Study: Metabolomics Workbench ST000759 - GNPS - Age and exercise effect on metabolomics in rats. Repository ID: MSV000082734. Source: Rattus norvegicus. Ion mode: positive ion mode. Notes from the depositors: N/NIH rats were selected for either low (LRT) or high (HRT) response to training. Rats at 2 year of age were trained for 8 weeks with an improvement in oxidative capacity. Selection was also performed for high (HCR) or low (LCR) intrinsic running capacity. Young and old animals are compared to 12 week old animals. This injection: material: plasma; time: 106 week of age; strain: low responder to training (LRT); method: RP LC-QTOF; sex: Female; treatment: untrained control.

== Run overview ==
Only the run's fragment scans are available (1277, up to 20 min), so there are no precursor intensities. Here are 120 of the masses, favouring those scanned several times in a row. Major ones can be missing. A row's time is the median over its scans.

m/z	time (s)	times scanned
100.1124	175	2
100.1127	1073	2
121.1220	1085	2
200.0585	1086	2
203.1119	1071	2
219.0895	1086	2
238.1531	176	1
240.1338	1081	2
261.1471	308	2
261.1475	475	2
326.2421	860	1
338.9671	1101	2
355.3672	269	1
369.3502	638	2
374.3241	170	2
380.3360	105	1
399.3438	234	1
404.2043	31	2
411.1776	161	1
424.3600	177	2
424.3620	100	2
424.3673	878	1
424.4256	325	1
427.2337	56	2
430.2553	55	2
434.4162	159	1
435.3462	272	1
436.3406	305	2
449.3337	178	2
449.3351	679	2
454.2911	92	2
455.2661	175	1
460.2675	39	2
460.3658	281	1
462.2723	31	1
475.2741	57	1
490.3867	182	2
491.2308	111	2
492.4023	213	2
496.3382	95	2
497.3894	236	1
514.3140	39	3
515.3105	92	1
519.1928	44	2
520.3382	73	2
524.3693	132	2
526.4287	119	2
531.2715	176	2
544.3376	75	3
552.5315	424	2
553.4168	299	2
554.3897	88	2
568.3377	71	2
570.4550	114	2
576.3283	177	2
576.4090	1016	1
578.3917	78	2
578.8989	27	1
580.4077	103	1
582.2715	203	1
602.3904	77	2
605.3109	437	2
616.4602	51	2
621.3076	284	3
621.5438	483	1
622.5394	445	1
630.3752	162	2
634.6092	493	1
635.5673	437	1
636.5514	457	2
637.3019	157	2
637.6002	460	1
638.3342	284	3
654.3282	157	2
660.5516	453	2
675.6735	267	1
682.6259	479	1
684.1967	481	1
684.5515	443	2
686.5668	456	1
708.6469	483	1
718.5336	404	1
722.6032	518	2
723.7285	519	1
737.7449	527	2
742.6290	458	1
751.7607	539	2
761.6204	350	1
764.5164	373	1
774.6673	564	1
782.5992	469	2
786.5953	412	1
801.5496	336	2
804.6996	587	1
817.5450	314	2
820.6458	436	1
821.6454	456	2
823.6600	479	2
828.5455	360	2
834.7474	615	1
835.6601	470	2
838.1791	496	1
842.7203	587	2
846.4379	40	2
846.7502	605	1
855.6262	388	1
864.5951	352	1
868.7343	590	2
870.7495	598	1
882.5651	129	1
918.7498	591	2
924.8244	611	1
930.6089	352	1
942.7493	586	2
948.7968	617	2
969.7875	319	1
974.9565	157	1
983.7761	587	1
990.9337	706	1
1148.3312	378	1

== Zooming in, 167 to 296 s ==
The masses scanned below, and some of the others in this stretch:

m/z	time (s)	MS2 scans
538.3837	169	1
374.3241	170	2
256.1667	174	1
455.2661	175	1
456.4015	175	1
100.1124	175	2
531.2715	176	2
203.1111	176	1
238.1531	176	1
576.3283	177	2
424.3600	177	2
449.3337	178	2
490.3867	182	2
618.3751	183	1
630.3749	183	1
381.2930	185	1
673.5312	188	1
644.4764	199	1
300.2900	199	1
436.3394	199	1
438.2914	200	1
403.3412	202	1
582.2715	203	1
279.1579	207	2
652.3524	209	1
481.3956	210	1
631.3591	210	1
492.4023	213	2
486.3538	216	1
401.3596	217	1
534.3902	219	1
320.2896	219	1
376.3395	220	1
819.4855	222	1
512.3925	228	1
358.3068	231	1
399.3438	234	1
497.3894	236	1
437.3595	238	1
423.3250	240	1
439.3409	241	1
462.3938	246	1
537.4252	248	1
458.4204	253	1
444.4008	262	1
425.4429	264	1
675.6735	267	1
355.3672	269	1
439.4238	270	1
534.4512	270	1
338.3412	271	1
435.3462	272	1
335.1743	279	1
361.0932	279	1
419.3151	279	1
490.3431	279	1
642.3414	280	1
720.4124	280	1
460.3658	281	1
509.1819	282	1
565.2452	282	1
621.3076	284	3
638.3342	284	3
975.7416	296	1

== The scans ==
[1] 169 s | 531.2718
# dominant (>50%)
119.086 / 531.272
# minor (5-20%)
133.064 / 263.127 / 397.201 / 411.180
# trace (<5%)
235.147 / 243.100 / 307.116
Ion formula probably C33H39O6+. This ion alone may not settle the call. Estimated probability 0.88.
Annotated peaks:
- 119.086 C9H11+
- 133.064 C9H9O+
- 263.127 C15H19O4+
- 307.116 C16H19O6+
- 397.201 C24H29O5+
- 411.180 C24H27O6+
- 531.272 C33H39O6+ (precursor)

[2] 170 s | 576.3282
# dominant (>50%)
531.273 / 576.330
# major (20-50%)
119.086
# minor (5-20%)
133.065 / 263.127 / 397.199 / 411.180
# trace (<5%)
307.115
Ranked ion formulas (unconfirmed): C28H51NO9P+ 0.36. Losses from the precursor: C2H7N to 531.273. Fragments with one fitting formula: 119.086 C9H11+.

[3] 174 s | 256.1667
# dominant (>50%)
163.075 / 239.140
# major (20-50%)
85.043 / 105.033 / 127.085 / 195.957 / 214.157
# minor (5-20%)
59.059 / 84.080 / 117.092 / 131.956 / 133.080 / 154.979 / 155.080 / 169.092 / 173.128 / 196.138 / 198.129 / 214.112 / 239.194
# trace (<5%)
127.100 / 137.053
Losses from the precursor: C2H2O to 214.157. Fragments with one fitting formula: 84.080 C5H10N+.

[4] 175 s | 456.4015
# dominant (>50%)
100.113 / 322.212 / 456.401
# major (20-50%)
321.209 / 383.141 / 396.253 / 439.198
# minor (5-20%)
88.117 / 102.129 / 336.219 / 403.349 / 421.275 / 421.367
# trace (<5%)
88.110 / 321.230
Losses from the precursor: H2O + NH3 to 421.367. Fragments with one fitting formula: 102.129 C6H16N+, 100.113 C6H14N+.

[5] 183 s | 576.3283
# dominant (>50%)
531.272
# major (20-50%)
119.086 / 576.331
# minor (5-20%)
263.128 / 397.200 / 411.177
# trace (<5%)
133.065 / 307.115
Ranked ion formulas (unconfirmed): C28H51NO9P+ 0.16. Losses from the precursor: C2H7N to 531.272. Fragments with one fitting formula: 119.086 C9H11+.

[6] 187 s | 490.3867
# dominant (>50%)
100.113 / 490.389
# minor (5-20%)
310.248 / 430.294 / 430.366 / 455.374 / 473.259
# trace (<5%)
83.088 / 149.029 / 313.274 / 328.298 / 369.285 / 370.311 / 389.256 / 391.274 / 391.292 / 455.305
Ion formula probably C30H52NO4+. A better scan would help confirm this. Estimated probability 0.74.
Annotated peaks:
- 100.113 C6H14N+
- 313.274 C19H37O3+
- 370.311 C25H40NO+
- 455.374 C30H49NO2+•
- 490.389 C30H52NO4+ (precursor)

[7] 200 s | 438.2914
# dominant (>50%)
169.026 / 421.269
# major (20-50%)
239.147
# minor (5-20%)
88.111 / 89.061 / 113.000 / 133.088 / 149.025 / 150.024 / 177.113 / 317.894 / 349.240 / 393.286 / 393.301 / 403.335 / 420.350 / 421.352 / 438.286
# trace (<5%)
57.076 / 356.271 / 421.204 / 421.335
Losses from the precursor: NH3 to 421.269. Fragments with one fitting formula: 89.061 C4H9O2+, 88.111 C5H14N+.

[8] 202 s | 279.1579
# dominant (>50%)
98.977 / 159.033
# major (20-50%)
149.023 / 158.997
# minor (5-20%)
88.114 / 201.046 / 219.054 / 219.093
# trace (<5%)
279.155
Likely calcium adduct ion: CaC10H27N2O4+. Estimated probability 0.73.

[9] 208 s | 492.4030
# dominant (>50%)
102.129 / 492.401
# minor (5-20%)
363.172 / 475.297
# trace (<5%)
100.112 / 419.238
Ranked ion formulas (unconfirmed): C30H54NO4+ 0.57. The first would be C30H53NO4 as [M+H]+. Fragments with one fitting formula: 102.129 C6H16N+.

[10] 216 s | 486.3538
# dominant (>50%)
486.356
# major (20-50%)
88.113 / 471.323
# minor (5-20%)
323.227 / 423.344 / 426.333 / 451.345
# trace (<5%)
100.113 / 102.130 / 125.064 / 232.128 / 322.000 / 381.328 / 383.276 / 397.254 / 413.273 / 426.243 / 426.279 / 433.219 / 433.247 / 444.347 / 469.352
Losses from the precursor: C2H2O to 444.347. Fragments with one fitting formula: 100.113 C6H14N+, 88.113 C5H14N+.

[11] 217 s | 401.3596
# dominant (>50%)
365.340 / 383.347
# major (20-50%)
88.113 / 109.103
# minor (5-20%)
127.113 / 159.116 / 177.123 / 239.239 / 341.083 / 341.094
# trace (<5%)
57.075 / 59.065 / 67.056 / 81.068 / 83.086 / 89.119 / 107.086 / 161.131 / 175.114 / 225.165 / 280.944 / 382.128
Losses from the precursor: 2 H2O to 365.340. Fragments with one fitting formula: 88.113 C5H14N+.

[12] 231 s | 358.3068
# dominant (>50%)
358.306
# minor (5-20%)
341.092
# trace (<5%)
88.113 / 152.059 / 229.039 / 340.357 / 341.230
Composition C22H41NNaO+; not identified further. This ion alone may not settle the call.

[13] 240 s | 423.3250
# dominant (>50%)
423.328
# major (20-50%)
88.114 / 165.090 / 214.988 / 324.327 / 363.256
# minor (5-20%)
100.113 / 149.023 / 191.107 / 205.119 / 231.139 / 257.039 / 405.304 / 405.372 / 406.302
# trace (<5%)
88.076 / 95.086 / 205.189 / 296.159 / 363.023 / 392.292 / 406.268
Losses from the precursor: NH3 to 406.302. Fragments with one fitting formula: 95.086 C7H11+, 88.076 C4H10NO+.

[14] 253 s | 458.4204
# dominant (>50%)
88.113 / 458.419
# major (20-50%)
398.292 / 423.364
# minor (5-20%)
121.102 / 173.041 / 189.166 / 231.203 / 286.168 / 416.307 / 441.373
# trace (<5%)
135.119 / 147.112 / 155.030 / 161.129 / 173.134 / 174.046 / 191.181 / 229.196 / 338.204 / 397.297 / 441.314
Fragments with one fitting formula: 121.102 C9H13+, 88.113 C5H14N+.

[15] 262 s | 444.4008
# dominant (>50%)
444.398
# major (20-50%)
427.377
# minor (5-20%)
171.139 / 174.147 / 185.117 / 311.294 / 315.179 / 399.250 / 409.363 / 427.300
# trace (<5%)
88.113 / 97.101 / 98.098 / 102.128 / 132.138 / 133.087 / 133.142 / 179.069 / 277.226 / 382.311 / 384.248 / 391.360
Losses from the precursor: NH3 to 427.377. Fragments with one fitting formula: 133.087 C6H13O3+, 132.138 C7H18NO+, 102.128 C6H16N+, 97.101 C7H13+, 88.113 C5H14N+.

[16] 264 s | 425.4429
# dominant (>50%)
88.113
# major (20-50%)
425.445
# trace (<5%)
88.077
Ranked ion formulas (unconfirmed): C27H57N2O+ 0.37. Fragments with one fitting formula: 88.113 C5H14N+.

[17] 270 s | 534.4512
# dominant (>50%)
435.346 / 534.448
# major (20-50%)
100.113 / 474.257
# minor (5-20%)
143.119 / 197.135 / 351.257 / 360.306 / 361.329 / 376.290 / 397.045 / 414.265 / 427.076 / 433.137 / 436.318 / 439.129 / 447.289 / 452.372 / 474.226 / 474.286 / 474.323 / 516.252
Fragments with one fitting formula: 143.119 C7H15N2O+, 100.113 C6H14N+.

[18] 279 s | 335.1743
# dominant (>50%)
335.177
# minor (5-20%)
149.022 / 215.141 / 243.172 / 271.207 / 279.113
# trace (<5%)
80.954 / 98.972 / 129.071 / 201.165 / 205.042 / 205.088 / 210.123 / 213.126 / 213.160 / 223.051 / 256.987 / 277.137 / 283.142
Ion formula probably C19H28O3P+. Possibly formed in the source.

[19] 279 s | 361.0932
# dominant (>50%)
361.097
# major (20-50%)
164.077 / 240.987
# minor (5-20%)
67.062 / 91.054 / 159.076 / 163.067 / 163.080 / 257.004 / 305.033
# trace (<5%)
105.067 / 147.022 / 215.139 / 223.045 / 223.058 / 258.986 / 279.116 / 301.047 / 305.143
Losses from the precursor: C4H8 to 305.033. Fragments with one fitting formula: 91.054 C7H7+.

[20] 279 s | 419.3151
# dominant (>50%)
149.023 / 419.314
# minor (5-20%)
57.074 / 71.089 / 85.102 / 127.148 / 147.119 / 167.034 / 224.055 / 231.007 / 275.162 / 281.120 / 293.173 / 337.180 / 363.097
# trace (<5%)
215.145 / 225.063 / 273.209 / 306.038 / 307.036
C26H43O4+; most likely C26H42O4 as [M+H]+. No structure assigned. Estimated probability 0.84. Class: Benzene and substituted derivatives. A better scan would help confirm this.
Candidates for C26H42O4 [M+H]+, with the chance of each:
- Diisononyl phthalate, CC(C)CCCCCCOC(=O)c1ccccc1C(=O)OCCCCCCC(C)C: 0.19
- bis(4,5-dimethylheptyl) benzene-1,2-dicarboxylate, CCC(C)C(C)CCCOC(=O)c1ccccc1C(=O)OCCCC(C)C(C)CC: 0.05
- Bis(3,5,5-trimethylhexyl) phthalate, CC(CCOC(=O)c1ccccc1C(=O)OCCC(C)CC(C)(C)C)CC(C)(C)C: 0.04
- other: 0.72
Annotated peaks:
- 85.102 C6H13+
- 127.148 C9H19+
- 149.023 C8H5O3+
- 167.034 C8H7O4+
- 419.314 C26H43O4+ (precursor)

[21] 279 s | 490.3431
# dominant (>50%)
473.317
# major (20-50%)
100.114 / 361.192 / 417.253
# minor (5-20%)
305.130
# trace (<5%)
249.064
Ion formula probably C29H49NO3P+. Estimated probability 0.64.
Annotated peaks:
- 305.130 C17H22O3P+
- 361.192 C21H30O3P+
- 417.253 C25H38O3P+ loss of C4H11N
- 473.317 C29H46O3P+ loss of NH3

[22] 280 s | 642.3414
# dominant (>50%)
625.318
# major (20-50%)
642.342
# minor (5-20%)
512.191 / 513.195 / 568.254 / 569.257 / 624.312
Ranked ion formulas (unconfirmed): C27H52N3O14+ 0.27; C30H53NNaO12+ 0.18. Losses from the precursor: NH3 to 625.318.

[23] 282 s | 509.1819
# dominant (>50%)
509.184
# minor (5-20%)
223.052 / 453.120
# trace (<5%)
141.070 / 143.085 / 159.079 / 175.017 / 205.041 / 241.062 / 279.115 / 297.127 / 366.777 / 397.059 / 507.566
Likely metal adduct ion. Estimated probability 0.66.

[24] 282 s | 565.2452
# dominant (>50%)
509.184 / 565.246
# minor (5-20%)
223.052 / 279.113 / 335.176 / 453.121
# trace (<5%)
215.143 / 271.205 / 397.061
Ion formula probably C29H43O7P2+. Estimated probability 0.58.
Annotated peaks:
- 215.143 C15H19O+
- 223.052 C11H12O3P+
- 271.205 C19H27O+
- 397.061 C17H19O7P2+
- 453.121 C21H27O7P2+
- 509.184 C25H35O7P2+ loss of C4H8
- 565.246 C29H43O7P2+ (precursor)

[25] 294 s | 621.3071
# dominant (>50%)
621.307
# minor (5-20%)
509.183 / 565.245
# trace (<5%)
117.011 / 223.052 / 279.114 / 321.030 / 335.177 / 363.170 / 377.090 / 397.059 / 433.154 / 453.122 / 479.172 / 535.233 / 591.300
C33H51O7P2+; most likely C33H50O7P2 as [M+H]+. No structure assigned. A better scan would help confirm this. Estimated probability 0.88.
Candidates for C33H50O7P2 [M+H]+, with the chance of each:
- CC(C)(C)c1ccc(OP2OCC3(CO2)COP(=O)(Oc2ccc(C(C)(C)C)cc2C(C)(C)C)OC3)c(C(C)(C)C)c1: 0.29
- CC(C)(C)c1ccc(OP2(=O)OCC3(CO2)COP(=O)(c2ccc(C(C)(C)C)cc2C(C)(C)C)OC3)c(C(C)(C)C)c1 (in silico): 0.03
- other: 0.68
Annotated peaks:
- 223.052 C11H12O3P+
- 363.170 C13H33O7P2+
- 377.090 C15H23O7P2+
- 453.122 C21H27O7P2+
- 509.183 C25H35O7P2+
- 565.245 C29H43O7P2+ loss of C4H8
- 591.300 C32H49O6P2+ loss of CH2O
- 621.307 C33H51O7P2+ (precursor)

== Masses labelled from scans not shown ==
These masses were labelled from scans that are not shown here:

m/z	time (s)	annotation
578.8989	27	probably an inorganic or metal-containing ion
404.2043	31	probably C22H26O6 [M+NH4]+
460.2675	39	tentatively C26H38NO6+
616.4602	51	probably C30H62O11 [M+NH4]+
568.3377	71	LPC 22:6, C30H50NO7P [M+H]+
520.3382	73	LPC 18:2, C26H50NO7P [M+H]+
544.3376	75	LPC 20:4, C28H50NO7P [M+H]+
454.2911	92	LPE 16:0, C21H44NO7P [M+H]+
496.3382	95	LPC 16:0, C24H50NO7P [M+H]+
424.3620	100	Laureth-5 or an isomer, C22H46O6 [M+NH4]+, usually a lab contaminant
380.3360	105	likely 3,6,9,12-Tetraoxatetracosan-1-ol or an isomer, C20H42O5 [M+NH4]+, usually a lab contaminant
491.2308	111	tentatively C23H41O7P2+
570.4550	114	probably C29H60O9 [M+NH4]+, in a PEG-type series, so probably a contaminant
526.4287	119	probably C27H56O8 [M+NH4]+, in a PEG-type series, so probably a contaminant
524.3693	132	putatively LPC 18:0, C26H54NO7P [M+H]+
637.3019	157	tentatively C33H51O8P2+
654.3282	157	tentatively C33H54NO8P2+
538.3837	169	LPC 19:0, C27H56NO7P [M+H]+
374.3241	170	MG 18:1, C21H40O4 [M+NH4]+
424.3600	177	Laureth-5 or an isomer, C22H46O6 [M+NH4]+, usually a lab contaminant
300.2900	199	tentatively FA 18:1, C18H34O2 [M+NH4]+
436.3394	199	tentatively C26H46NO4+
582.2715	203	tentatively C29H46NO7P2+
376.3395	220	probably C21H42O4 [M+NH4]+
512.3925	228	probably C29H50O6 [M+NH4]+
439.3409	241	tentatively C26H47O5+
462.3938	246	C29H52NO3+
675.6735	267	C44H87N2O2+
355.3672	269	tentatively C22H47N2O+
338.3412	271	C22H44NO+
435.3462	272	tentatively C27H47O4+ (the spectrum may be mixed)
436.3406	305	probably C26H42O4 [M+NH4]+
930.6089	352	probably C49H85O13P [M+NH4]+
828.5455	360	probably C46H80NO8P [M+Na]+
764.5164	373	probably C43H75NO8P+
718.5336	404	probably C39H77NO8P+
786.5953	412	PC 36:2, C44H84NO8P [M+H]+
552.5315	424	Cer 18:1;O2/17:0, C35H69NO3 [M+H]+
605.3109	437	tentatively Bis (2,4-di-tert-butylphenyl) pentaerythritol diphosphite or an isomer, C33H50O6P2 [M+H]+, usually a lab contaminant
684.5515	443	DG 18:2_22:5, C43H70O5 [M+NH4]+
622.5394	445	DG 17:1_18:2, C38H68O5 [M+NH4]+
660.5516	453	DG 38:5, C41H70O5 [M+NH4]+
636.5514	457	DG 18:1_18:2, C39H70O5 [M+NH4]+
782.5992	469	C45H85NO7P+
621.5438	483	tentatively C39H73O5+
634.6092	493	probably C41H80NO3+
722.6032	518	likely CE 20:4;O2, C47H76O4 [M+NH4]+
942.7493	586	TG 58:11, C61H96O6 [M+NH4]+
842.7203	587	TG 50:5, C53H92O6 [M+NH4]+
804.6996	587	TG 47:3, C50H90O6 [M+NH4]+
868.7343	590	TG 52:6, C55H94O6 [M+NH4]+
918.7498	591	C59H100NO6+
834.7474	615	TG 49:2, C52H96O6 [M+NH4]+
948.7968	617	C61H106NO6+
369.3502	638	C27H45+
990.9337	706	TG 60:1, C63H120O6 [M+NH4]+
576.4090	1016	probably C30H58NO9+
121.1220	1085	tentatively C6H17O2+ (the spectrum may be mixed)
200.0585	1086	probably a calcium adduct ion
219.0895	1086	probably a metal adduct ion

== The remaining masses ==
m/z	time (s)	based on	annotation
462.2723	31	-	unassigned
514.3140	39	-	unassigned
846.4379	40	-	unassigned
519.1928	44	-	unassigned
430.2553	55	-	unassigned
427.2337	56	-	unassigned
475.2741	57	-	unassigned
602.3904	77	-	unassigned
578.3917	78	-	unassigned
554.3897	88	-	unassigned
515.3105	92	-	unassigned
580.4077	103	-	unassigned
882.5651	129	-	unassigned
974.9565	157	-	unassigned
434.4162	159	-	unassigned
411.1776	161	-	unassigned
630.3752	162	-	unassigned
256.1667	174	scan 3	unassigned
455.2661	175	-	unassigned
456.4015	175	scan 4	unassigned
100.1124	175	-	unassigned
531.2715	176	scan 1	tentatively C33H39O6+
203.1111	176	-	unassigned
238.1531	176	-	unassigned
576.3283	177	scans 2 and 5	unassigned
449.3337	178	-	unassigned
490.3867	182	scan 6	tentatively C30H52NO4+
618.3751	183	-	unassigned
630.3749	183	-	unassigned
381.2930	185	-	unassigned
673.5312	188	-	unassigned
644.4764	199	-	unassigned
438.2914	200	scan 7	unassigned
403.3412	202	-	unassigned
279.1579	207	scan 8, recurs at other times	probably a calcium adduct ion (perhaps background, or a peak's tail)
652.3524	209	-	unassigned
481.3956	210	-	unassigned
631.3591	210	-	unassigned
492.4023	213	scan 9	unassigned
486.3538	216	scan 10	unassigned
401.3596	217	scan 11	unassigned
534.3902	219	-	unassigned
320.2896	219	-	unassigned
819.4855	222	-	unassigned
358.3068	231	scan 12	probably C22H41NNaO+
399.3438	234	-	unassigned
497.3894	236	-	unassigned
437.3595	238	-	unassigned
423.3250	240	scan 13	unassigned
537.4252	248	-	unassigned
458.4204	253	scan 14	unassigned
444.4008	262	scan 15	unassigned
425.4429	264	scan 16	unassigned
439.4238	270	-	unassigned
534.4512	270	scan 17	unassigned
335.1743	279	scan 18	tentatively C19H28O3P+
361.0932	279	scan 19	unassigned
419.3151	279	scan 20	probably C26H42O4 [M+H]+
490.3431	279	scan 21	tentatively C29H49NO3P+
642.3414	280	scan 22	unassigned
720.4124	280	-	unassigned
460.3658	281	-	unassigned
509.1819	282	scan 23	probably a metal adduct ion
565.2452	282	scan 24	tentatively C29H43O7P2+
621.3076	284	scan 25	probably C33H50O7P2 [M+H]+
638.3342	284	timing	probably [M+NH4]+ of the molecule that gives 621.3076 (C33H50O7P2)
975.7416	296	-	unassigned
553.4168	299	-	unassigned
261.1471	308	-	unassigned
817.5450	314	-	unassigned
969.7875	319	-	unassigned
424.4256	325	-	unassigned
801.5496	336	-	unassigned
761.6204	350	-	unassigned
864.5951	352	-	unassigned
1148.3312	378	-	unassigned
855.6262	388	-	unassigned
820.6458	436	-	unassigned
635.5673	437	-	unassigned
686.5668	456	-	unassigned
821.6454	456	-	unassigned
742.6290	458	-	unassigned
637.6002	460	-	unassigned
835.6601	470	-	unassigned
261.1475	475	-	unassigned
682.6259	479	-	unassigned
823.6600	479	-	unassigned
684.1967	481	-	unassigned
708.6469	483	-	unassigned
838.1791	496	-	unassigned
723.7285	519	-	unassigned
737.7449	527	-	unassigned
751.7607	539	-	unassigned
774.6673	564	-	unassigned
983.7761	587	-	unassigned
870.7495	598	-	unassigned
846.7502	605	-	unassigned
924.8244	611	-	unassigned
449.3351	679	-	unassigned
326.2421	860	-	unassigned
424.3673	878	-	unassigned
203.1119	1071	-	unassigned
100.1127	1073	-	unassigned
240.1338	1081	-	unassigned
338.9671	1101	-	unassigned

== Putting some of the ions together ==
- At 284 s, 2 masses probably come from one molecule, C33H50O7P2: 621.3076 [M+H]+ and 638.3342 [M+NH4]+.